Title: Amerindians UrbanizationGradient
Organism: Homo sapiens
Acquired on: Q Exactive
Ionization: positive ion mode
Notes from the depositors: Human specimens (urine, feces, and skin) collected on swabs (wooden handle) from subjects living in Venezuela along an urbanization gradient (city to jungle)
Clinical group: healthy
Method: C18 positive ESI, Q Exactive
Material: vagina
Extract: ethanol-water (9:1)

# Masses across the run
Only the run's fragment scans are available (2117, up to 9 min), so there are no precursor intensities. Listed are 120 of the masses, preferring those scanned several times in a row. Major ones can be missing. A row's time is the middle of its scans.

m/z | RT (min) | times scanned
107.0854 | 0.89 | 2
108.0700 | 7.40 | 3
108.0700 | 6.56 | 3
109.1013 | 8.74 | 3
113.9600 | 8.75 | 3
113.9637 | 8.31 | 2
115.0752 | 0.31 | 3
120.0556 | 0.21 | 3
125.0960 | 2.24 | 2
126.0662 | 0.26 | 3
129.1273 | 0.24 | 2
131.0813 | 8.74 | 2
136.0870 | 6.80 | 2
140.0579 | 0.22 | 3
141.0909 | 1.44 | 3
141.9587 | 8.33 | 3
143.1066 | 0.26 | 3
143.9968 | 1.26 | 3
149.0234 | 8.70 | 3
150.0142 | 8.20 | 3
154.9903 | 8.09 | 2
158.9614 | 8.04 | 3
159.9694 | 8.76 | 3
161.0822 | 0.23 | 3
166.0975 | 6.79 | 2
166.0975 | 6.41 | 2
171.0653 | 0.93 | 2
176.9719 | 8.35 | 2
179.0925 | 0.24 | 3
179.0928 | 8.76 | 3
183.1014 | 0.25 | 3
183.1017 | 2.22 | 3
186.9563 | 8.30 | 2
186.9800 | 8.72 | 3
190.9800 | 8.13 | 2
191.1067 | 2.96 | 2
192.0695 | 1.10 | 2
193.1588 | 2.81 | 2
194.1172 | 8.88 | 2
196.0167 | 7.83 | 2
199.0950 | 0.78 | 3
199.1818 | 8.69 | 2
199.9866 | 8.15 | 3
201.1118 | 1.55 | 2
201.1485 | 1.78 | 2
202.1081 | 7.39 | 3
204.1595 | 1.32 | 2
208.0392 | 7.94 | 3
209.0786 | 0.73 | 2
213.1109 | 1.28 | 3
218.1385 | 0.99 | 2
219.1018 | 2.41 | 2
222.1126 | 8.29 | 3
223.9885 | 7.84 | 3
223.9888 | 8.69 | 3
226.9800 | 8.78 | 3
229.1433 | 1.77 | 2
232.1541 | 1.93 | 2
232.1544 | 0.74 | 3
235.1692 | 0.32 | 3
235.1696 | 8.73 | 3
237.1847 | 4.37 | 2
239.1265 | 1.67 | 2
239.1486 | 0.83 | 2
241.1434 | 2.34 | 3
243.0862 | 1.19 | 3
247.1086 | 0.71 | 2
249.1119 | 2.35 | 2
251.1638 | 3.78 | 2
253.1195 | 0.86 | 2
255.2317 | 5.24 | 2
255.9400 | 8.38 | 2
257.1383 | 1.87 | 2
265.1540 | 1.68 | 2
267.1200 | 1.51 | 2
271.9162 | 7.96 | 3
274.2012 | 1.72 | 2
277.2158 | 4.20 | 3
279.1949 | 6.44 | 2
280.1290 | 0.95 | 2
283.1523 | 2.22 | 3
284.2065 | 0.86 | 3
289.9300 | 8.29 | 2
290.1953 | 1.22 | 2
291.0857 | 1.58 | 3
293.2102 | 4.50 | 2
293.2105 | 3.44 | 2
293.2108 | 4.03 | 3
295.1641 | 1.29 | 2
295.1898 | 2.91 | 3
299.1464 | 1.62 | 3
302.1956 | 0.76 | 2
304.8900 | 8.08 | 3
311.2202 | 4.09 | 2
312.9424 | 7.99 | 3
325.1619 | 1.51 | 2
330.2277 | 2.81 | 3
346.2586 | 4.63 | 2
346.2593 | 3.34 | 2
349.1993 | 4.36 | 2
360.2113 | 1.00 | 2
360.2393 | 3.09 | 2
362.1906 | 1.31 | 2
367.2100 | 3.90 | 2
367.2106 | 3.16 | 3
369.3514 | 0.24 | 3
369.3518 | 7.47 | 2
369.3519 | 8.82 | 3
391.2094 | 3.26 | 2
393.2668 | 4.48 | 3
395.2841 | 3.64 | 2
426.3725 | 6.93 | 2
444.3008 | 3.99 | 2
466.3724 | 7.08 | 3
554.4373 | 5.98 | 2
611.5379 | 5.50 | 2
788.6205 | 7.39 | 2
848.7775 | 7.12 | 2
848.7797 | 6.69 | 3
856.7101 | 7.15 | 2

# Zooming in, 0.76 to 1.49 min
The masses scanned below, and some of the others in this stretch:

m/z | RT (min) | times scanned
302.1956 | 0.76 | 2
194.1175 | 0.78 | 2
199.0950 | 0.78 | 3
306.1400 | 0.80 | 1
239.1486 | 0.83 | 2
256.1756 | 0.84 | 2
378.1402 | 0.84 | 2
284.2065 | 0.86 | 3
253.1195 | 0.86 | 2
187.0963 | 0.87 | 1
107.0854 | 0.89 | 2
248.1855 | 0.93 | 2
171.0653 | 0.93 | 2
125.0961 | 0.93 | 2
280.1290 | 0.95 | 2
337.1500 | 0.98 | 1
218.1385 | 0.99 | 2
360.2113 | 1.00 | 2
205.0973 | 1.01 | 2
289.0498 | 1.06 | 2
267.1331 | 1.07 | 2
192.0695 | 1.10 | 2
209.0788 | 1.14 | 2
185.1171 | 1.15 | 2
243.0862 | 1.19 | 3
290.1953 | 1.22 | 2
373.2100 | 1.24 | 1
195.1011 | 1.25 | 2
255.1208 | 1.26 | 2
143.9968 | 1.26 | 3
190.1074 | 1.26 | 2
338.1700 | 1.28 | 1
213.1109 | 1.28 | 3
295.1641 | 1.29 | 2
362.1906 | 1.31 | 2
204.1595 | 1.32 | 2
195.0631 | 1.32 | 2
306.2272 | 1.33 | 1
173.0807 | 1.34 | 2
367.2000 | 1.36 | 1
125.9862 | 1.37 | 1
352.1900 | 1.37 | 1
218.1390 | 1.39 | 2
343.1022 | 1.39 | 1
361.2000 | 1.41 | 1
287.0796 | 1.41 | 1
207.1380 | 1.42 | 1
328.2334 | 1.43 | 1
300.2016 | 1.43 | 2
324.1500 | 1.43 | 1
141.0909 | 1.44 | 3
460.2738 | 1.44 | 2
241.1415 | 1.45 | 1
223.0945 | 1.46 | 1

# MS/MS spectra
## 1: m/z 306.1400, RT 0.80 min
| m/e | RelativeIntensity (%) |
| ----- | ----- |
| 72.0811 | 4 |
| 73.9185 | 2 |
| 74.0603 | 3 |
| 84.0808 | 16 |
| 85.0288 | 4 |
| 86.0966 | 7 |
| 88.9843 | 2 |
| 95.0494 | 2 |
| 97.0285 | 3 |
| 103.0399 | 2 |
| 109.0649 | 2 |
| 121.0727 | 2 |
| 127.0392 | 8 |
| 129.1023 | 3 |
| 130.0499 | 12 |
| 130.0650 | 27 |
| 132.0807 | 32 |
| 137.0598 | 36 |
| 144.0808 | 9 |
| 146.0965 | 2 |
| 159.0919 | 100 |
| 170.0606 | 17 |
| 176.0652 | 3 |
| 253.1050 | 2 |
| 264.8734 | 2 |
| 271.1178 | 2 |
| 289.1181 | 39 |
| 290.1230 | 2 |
Low-mass fragments fit 159.0919 C10H11N2+, 86.0966 C5H12N+, 84.0808 C5H10N+. Commonly read as 159.0919 (tryptophan immonium), 84.0808 (lysine or pipecolate immonium), though other structures fit. No formula scored well. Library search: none.

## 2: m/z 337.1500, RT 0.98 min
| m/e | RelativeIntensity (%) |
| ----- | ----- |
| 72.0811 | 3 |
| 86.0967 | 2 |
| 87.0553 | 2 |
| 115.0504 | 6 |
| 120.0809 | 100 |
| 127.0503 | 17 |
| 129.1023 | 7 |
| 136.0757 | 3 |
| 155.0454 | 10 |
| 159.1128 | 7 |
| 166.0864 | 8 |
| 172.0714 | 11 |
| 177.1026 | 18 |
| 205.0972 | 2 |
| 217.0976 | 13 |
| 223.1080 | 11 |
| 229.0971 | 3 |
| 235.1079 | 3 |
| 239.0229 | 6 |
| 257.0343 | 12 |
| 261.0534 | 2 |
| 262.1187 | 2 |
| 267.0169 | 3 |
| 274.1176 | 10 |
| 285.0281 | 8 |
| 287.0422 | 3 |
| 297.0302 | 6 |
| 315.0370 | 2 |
C15H21N4O5+; most likely C15H20N4O5 as [M+H]+. No structure assigned.
Peak formulas, by exact mass: 274.1176 C14H16N3O3+ loss of CH5NO2 | 223.1080 C11H15N2O3+ | 217.0976 C12H13N2O2+ | 177.1026 C10H13N2O+ | 172.0714 C6H10N3O3+ | 166.0864 C9H12NO2+ | 159.1128 C7H15N2O2+ | 155.0454 C6H7N2O3+ | 129.1023 C6H13N2O+ | 127.0503 C5H7N2O2+ | 120.0809 C8H10N+ | 115.0504 C4H7N2O2+

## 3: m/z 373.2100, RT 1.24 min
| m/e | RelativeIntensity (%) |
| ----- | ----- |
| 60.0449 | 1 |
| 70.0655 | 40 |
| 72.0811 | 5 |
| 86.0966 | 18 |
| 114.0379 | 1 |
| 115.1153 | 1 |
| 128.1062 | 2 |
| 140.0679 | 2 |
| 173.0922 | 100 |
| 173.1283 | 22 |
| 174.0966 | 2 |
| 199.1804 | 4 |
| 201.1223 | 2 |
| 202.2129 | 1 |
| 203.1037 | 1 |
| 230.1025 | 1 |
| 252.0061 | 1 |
C16H29N4O6+; most likely C16H28N4O6 as [M+H]+. No structure assigned.
Possible structures for C16H28N4O6 [M+H]+ (probability): CC(C)CC(NC(=O)C(N)CO)C(=O)N1CCCC1C(=O)NCC(=O)O (in silico) (6%) | CC(C)CC(N)C(=O)NC(CO)C(=O)N1CCCC1C(=O)NCC(=O)O (in silico) (4%) | CCC(C)C(NC(=O)C(N)CO)C(=O)N1CCCC1C(=O)NCC(=O)O (in silico) (4%) | something else (86%)
Peak formulas, by exact mass: 199.1804 C11H23N2O+ | 173.1283 C8H17N2O2+ | 173.0922 C7H13N2O3+ | 86.0966 C5H12N+ | 72.0811 C4H10N+ | 70.0655 C4H8N+

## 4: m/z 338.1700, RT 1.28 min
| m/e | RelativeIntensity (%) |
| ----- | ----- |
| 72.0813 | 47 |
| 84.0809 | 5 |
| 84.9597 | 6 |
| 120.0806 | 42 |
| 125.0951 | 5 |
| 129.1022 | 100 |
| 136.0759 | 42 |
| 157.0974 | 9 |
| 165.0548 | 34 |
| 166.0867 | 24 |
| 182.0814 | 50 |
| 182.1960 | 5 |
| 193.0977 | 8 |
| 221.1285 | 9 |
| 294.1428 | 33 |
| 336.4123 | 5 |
C16H24N3O5+; most likely C16H23N3O5 as [M+H]+. No structure assigned.
Possible structures for C16H23N3O5 [M+H]+ (probability): Gly-Val-Tyr, CC(C)C(NC(=O)CN)C(=O)NC(Cc1ccc(O)cc1)C(=O)O (19%) | Val-Gly-Tyr, CC(C)C(N)C(=O)NCC(=O)NC(Cc1ccc(O)cc1)C(=O)O (4%) | something else (77%)
Peak formulas, by exact mass: 221.1285 C12H17N2O2+ | 193.0977 C10H13N2O2+ | 182.0814 C9H12NO3+ | 166.0867 C9H12NO2+ | 165.0548 C9H9O3+ | 157.0974 C7H13N2O2+ | 136.0759 C8H10NO+ | 129.1022 C6H13N2O+ | 120.0806 C8H10N+ | 84.0809 C5H10N+ | 72.0813 C4H10N+

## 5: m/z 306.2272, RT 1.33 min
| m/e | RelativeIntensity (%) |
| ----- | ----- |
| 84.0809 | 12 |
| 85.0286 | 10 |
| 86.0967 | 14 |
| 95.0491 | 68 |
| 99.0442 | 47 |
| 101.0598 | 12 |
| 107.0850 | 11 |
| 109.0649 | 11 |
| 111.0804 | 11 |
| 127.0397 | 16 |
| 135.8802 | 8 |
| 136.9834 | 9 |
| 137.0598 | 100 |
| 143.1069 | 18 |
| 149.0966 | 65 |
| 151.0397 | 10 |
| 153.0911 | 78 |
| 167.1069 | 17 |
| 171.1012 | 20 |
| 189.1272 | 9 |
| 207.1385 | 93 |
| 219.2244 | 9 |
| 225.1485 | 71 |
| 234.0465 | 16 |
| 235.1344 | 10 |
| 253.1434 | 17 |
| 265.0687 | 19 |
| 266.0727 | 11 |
Best ion formula, uncertain: C15H32NO5+. This scan alone may not settle the call.
Peak formulas, by exact mass: 225.1485 C13H21O3+ | 207.1385 C13H19O2+ | 189.1272 C13H17O+ | 167.1069 C10H15O2+ | 153.0911 C9H13O2+ | 149.0966 C10H13O+ | 143.1069 C8H15O2+ | 137.0598 C8H9O2+ | 127.0397 C6H7O3+ | 111.0804 C7H11O+ | 109.0649 C7H9O+ | 107.0850 C8H11+ | 101.0598 C5H9O2+ | 99.0442 C5H7O2+ | 95.0491 C6H7O+ | 85.0286 C4H5O2+

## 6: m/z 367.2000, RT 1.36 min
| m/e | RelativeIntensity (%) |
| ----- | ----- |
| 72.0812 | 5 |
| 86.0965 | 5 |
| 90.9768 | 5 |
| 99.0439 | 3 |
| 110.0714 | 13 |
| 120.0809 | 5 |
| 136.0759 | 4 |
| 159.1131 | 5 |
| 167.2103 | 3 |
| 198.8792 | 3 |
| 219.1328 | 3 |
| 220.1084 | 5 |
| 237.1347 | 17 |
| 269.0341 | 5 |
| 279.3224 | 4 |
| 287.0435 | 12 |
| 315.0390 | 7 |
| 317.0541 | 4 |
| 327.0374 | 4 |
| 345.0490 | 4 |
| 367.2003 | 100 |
Low-mass fragments fit 136.0759 C8H10NO+, 120.0809 C8H10N+, 86.0965 C5H12N+, 72.0812 C4H10N+. Commonly read as 136.0759 (tyrosine immonium), 120.0809 (phenylalanine immonium), 86.0965 (leucine or isoleucine immonium), though other structures fit. No formula scored well. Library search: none.

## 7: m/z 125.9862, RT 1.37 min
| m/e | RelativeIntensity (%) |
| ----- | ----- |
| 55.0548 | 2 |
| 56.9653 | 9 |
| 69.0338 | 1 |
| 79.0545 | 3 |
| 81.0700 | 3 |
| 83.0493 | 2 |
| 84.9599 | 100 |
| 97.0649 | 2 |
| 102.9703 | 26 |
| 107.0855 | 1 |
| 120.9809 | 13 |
Likely calcium adduct ion: CaC3H4NO2+.

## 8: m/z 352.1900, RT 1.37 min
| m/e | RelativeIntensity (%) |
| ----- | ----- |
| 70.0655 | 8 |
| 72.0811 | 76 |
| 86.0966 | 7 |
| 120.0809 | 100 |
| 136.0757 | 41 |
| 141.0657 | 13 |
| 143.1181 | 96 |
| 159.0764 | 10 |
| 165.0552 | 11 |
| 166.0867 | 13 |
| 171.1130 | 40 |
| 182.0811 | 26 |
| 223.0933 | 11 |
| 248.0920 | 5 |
Low-mass fragments fit 159.0764 C6H11N2O3+, 143.1181 C7H15N2O+, 141.0657 C6H9N2O2+, 120.0809 C8H10N+, 86.0966 C5H12N+, 72.0811 C4H10N+, 70.0655 C4H8N+. Commonly read as 120.0809 (phenylalanine immonium), though other structures fit. Candidate ion formulas, none certain: C14H30N3O5S+, score 0.39. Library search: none.

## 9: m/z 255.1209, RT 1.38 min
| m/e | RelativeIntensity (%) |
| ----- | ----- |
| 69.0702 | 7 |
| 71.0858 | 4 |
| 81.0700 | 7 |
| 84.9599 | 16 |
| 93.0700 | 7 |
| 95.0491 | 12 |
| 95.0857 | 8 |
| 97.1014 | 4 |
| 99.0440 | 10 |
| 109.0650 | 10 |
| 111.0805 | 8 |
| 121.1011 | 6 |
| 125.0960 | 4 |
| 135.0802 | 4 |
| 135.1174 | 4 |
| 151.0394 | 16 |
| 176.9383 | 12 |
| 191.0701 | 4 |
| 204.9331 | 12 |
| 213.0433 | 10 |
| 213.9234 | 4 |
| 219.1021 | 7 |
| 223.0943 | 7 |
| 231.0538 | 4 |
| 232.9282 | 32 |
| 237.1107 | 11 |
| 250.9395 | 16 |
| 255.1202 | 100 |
Best ion formula, uncertain: C11H20NaO5+.

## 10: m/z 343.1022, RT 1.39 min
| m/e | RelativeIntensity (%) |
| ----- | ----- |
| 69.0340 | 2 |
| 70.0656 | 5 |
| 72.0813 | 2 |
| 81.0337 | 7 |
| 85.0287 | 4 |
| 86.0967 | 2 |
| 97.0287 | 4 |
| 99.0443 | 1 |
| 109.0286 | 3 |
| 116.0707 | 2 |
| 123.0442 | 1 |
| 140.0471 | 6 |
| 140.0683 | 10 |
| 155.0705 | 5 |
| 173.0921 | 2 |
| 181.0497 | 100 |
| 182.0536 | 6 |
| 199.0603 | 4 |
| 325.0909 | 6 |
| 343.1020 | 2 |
[M+H-H2O]+ of C15H20O10; a weak lead is COc1cc(C(=O)OCC2OC(O)C(O)C(O)C2O)cc(OC)c1O or something close to it. Likely class: Tannins.
Peak formulas, by exact mass: 343.1020 C15H19O9+ precursor | 325.0909 C15H17O8+ loss of H2O | 181.0497 C9H9O4+ | 155.0705 C8H11O3+ | 97.0287 C5H5O2+ | 81.0337 C5H5O+

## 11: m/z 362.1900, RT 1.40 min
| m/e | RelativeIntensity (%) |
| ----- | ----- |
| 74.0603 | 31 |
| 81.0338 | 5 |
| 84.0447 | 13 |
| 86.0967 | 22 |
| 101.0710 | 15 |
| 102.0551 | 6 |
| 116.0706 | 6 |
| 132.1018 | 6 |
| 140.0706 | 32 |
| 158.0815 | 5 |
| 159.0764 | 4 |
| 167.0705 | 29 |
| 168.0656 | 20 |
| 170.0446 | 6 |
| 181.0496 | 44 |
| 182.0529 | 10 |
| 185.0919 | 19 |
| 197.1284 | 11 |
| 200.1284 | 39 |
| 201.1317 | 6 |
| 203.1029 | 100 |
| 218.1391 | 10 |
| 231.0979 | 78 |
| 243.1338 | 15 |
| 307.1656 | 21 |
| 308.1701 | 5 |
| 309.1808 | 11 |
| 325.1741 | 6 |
C15H28N3O7+; most likely C15H27N3O7 as [M+H]+. No structure assigned.
Possible structures for C15H27N3O7 [M+H]+ (probability): Thr-Glu-Leu, CC(C)CC(NC(=O)C(CCC(=O)O)NC(=O)C(N)C(C)O)C(=O)O (6%) | Thr-Glu-Ile, CCC(C)C(NC(=O)C(CCC(=O)O)NC(=O)C(N)C(C)O)C(=O)O (5%) | something else (89%)
Peak formulas, by exact mass: 243.1338 C11H19N2O4+ | 231.0979 C9H15N2O5+ | 218.1391 C10H20NO4+ | 203.1029 C8H15N2O4+ | 200.1284 C10H18NO3+ | 197.1284 C10H17N2O2+ | 185.0919 C8H13N2O3+ | 181.0496 C9H9O4+ | 170.0446 C7H8NO4+ | 168.0656 C8H10NO3+ | 167.0705 C9H11O3+ | 159.0764 C6H11N2O3+ | 158.0815 C7H12NO3+ | 140.0706 C7H10NO2+ | 132.1018 C6H14NO2+ | 116.0706 C5H10NO2+ | 102.0551 C4H8NO2+ | 101.0710 C4H9N2O+ | 86.0967 C5H12N+ | 84.0447 C4H6NO+ | 81.0338 C5H5O+ | 74.0603 C3H8NO+

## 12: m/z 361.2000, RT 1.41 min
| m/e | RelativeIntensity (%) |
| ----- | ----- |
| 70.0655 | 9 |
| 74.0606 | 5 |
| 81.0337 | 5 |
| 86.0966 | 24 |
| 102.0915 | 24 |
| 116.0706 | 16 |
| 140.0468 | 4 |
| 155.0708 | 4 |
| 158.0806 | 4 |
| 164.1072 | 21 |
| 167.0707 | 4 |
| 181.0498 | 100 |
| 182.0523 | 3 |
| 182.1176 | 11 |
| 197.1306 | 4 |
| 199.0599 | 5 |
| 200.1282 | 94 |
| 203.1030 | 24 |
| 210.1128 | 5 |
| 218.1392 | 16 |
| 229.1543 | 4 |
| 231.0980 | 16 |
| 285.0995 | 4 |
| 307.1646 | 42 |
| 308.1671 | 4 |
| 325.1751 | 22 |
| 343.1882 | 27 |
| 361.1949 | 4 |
Low-mass fragments fit 164.1072 C10H14NO+, 116.0706 C5H10NO2+, 102.0915 C5H12NO+, 86.0966 C5H12N+, 70.0655 C4H8N+. Commonly read as 86.0966 (leucine or isoleucine immonium), though other structures fit. No formula scored well. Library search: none.

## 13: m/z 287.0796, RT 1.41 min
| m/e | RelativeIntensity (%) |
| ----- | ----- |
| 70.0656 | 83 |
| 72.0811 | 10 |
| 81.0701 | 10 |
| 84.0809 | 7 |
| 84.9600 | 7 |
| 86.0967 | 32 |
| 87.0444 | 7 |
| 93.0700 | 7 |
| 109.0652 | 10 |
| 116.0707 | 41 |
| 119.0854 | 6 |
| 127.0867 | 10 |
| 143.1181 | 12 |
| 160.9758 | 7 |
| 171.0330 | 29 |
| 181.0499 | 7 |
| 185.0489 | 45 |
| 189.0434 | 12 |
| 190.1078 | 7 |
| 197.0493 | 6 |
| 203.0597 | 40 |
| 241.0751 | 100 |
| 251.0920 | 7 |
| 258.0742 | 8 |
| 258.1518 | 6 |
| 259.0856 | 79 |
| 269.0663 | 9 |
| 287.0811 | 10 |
Best ion formula, uncertain: C13H16KN2O3+. This ion alone may not settle the call.
Peak formulas, by exact mass: 287.0811 C13H16KN2O3+ precursor | 259.0856 C12H16KN2O2+ loss of CO | 241.0751 C12H14KN2O+ loss of CH2O2 | 189.0434 C8H10KN2O+ loss of C5H6O2 | 171.0330 C8H8KN2+ | 127.0867 C6H11N2O+ | 119.0854 C9H11+ | 116.0707 C5H10NO2+ | 109.0652 C7H9O+ | 93.0700 C7H9+ | 87.0444 C4H7O2+ | 86.0967 C5H12N+ | 84.0809 C5H10N+ | 81.0701 C6H9+ | 72.0811 C4H10N+ | 70.0656 C4H8N+

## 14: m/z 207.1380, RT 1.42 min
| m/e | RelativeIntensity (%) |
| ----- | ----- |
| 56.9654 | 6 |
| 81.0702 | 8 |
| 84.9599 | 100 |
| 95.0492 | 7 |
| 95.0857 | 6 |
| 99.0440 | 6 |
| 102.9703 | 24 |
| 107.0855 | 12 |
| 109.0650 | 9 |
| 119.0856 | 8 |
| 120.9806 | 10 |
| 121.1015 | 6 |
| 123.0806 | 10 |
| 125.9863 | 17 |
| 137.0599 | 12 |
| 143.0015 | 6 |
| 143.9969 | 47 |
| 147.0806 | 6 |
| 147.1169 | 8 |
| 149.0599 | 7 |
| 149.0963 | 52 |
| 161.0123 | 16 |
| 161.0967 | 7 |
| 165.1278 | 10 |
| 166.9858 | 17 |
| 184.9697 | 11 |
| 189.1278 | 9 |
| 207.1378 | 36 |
Composition C13H19O2+; not identified further. Some main peaks are unassigned, so the spectrum may be mixed.

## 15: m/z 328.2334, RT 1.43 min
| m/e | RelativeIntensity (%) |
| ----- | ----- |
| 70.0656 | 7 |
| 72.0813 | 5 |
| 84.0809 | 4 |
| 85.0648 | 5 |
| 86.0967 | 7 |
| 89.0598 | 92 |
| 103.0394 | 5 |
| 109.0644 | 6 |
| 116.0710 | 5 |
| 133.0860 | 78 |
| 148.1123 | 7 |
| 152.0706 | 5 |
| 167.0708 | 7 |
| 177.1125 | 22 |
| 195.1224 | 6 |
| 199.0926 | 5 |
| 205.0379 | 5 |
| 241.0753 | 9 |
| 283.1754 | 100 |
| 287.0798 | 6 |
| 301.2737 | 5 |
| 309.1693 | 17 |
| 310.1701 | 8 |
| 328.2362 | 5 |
Tentatively CCOCCOCCOCCOCCOCCOCCO (C14H30O7, [M+NH4]+). Likely class: Organooxygen compounds.
Possible structures for C14H30O7 [M+NH4]+ (probability): CCOCCOCCOCCOCCOCCOCCO (60%) | something else (40%)
Peak formulas, by exact mass: 328.2362 C14H34NO7+ precursor | 283.1754 C12H27O7+ loss of C2H7N | 195.1224 C8H19O5+ | 177.1125 C8H17O4+ | 167.0708 C9H11O3+ | 152.0706 C8H10NO2+ | 109.0644 C7H9O+ | 103.0394 C4H7O3+ | 89.0598 C4H9O2+ | 85.0648 C5H9O+

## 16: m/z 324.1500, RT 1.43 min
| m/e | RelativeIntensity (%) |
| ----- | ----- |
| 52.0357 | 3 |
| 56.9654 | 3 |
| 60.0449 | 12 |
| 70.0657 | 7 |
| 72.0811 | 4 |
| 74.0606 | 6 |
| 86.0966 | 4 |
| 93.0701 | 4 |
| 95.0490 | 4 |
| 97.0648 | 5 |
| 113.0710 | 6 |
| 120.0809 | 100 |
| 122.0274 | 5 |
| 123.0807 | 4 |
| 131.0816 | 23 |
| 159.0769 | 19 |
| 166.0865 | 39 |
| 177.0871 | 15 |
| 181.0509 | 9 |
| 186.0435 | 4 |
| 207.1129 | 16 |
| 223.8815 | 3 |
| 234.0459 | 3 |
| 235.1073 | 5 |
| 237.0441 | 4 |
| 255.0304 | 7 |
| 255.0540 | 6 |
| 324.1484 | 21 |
Low-mass fragments fit 131.0816 C5H11N2O2+, 120.0809 C8H10N+, 113.0710 C5H9N2O+, 74.0606 C3H8NO+, 70.0657 C4H8N+, 60.0449 C2H6NO+. Commonly read as 120.0809 (phenylalanine immonium), though other structures fit. No formula scored well. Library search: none.

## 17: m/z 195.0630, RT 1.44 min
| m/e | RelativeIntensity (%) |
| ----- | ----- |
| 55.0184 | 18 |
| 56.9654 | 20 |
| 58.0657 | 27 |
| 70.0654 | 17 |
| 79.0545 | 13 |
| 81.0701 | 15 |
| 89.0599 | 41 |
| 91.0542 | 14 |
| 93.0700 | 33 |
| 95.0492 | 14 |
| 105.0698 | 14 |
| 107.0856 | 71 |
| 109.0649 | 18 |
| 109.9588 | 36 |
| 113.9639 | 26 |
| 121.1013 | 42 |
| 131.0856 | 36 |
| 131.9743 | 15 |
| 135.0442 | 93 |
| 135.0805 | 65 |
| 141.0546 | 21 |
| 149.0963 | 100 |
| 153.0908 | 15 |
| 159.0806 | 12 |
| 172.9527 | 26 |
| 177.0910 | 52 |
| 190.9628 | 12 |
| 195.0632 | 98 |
Low-mass fragments fit 93.0700 C7H9+, 89.0599 C4H9O2+, 81.0701 C6H9+, 79.0545 C6H7+, 58.0657 C3H8N+, 55.0184 C3H3O+. Commonly read as 89.0599 (polyethylene glycol unit), though other structures fit. No formula scored well. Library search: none.

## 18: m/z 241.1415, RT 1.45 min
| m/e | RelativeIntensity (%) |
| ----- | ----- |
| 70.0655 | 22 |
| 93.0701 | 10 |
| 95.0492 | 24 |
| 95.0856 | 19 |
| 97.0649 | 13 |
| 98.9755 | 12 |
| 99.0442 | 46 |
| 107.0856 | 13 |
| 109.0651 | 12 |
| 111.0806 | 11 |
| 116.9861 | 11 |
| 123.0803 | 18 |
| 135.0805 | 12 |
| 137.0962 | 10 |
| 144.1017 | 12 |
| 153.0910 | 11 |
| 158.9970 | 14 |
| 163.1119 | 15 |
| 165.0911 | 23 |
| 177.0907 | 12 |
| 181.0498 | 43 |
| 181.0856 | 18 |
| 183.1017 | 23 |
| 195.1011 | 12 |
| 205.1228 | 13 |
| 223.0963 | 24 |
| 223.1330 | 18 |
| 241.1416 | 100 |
Low-mass fragments fit 70.0655 C4H8N+. Commonly read as 70.0655 (proline immonium), though other structures fit. No formula scored well. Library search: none.

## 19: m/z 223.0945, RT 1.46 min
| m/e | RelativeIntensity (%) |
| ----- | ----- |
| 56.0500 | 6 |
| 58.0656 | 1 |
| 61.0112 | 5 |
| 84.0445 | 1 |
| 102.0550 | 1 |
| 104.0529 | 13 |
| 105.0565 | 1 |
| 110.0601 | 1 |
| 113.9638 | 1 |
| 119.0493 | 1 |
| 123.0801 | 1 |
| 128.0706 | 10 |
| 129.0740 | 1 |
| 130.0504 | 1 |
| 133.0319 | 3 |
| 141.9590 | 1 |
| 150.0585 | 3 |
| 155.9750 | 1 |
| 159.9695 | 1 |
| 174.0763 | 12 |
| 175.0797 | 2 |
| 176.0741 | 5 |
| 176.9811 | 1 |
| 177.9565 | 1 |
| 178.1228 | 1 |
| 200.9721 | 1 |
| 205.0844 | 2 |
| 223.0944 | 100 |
Composition C10H16NaO4+; not identified further. This ion alone may not settle the call.

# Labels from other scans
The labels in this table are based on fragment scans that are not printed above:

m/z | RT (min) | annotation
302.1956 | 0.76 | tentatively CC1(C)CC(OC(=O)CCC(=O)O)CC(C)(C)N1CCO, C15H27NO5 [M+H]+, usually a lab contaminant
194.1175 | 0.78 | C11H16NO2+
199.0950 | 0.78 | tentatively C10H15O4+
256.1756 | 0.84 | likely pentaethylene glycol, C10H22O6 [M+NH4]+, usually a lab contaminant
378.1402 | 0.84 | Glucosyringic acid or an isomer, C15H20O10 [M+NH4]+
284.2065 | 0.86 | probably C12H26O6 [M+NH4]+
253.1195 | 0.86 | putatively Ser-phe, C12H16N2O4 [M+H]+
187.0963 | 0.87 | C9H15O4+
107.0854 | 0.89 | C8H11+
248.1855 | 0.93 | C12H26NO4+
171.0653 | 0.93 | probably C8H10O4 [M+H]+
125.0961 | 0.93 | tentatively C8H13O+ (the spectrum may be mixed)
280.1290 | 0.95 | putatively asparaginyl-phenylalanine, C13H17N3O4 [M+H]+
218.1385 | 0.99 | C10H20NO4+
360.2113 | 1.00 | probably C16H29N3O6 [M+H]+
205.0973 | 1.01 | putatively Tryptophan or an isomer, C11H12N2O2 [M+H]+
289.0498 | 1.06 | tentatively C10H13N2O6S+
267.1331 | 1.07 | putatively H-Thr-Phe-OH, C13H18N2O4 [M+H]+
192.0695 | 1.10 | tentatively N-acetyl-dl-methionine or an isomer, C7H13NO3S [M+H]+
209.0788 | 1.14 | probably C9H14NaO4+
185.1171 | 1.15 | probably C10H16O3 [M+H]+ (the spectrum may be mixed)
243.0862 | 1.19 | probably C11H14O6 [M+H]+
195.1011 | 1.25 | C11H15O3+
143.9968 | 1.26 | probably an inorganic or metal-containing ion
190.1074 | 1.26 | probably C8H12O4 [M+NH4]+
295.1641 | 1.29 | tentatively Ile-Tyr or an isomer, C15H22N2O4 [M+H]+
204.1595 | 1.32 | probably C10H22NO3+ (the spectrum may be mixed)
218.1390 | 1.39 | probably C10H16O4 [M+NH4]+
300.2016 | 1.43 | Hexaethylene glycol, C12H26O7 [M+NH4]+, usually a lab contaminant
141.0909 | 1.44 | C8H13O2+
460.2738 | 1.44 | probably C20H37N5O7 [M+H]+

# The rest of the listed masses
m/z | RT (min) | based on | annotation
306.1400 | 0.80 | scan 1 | unassigned
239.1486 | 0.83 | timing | probably [M+H]+ of the molecule that gives 256.1756 (likely pentaethylene glycol), usually a lab contaminant
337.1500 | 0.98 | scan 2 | probably C15H20N4O5 [M+H]+
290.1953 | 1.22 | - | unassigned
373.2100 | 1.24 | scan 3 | probably C16H28N4O6 [M+H]+
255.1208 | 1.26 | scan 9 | tentatively C11H20NaO5+
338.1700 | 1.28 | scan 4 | probably C16H23N3O5 [M+H]+
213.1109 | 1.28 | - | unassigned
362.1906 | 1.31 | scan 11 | probably C15H27N3O7 [M+H]+
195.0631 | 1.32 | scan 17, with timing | probably [M+Na]+ of the molecule that gives 190.1074 (C8H12O4)
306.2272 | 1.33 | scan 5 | tentatively C15H32NO5+
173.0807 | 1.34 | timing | probably [M+H]+ of the molecule that gives 190.1074 (C8H12O4)
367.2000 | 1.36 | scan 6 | unassigned
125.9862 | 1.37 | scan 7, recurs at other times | probably a calcium adduct ion (perhaps background, or a peak's tail)
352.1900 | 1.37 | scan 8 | unassigned
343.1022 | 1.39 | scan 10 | tentatively COc1cc(C(=O)OCC2OC(O)C(O)C(O)C2O)cc(OC)c1O or an isomer, C15H20O10 [M+H-H2O]+
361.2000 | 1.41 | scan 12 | unassigned
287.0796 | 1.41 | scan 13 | tentatively C13H16KN2O3+
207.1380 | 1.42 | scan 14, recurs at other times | probably C13H19O2+ (the spectrum may be mixed) (perhaps background, or a peak's tail)
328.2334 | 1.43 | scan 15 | tentatively CCOCCOCCOCCOCCOCCOCCO, C14H30O7 [M+NH4]+, usually a lab contaminant
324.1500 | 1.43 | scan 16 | unassigned
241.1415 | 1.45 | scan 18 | unassigned
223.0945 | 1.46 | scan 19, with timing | probably [M+Na]+ of the molecule that gives 218.1390 (C10H16O4)

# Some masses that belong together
- At 0.84 min, 2 masses probably come from one molecule, likely pentaethylene glycol (C10H22O6), usually a lab contaminant: 256.1756 [M+NH4]+ and 239.1486 [M+H]+.
- At 1.26 min, 3 masses probably come from one molecule, C8H12O4: 190.1074 [M+NH4]+, 173.0807 [M+H]+ and 195.0631 [M+Na]+.
- At 1.39 min, 2 masses probably come from one molecule, C10H16O4: 218.1390 [M+NH4]+ and 223.0945 [M+Na]+.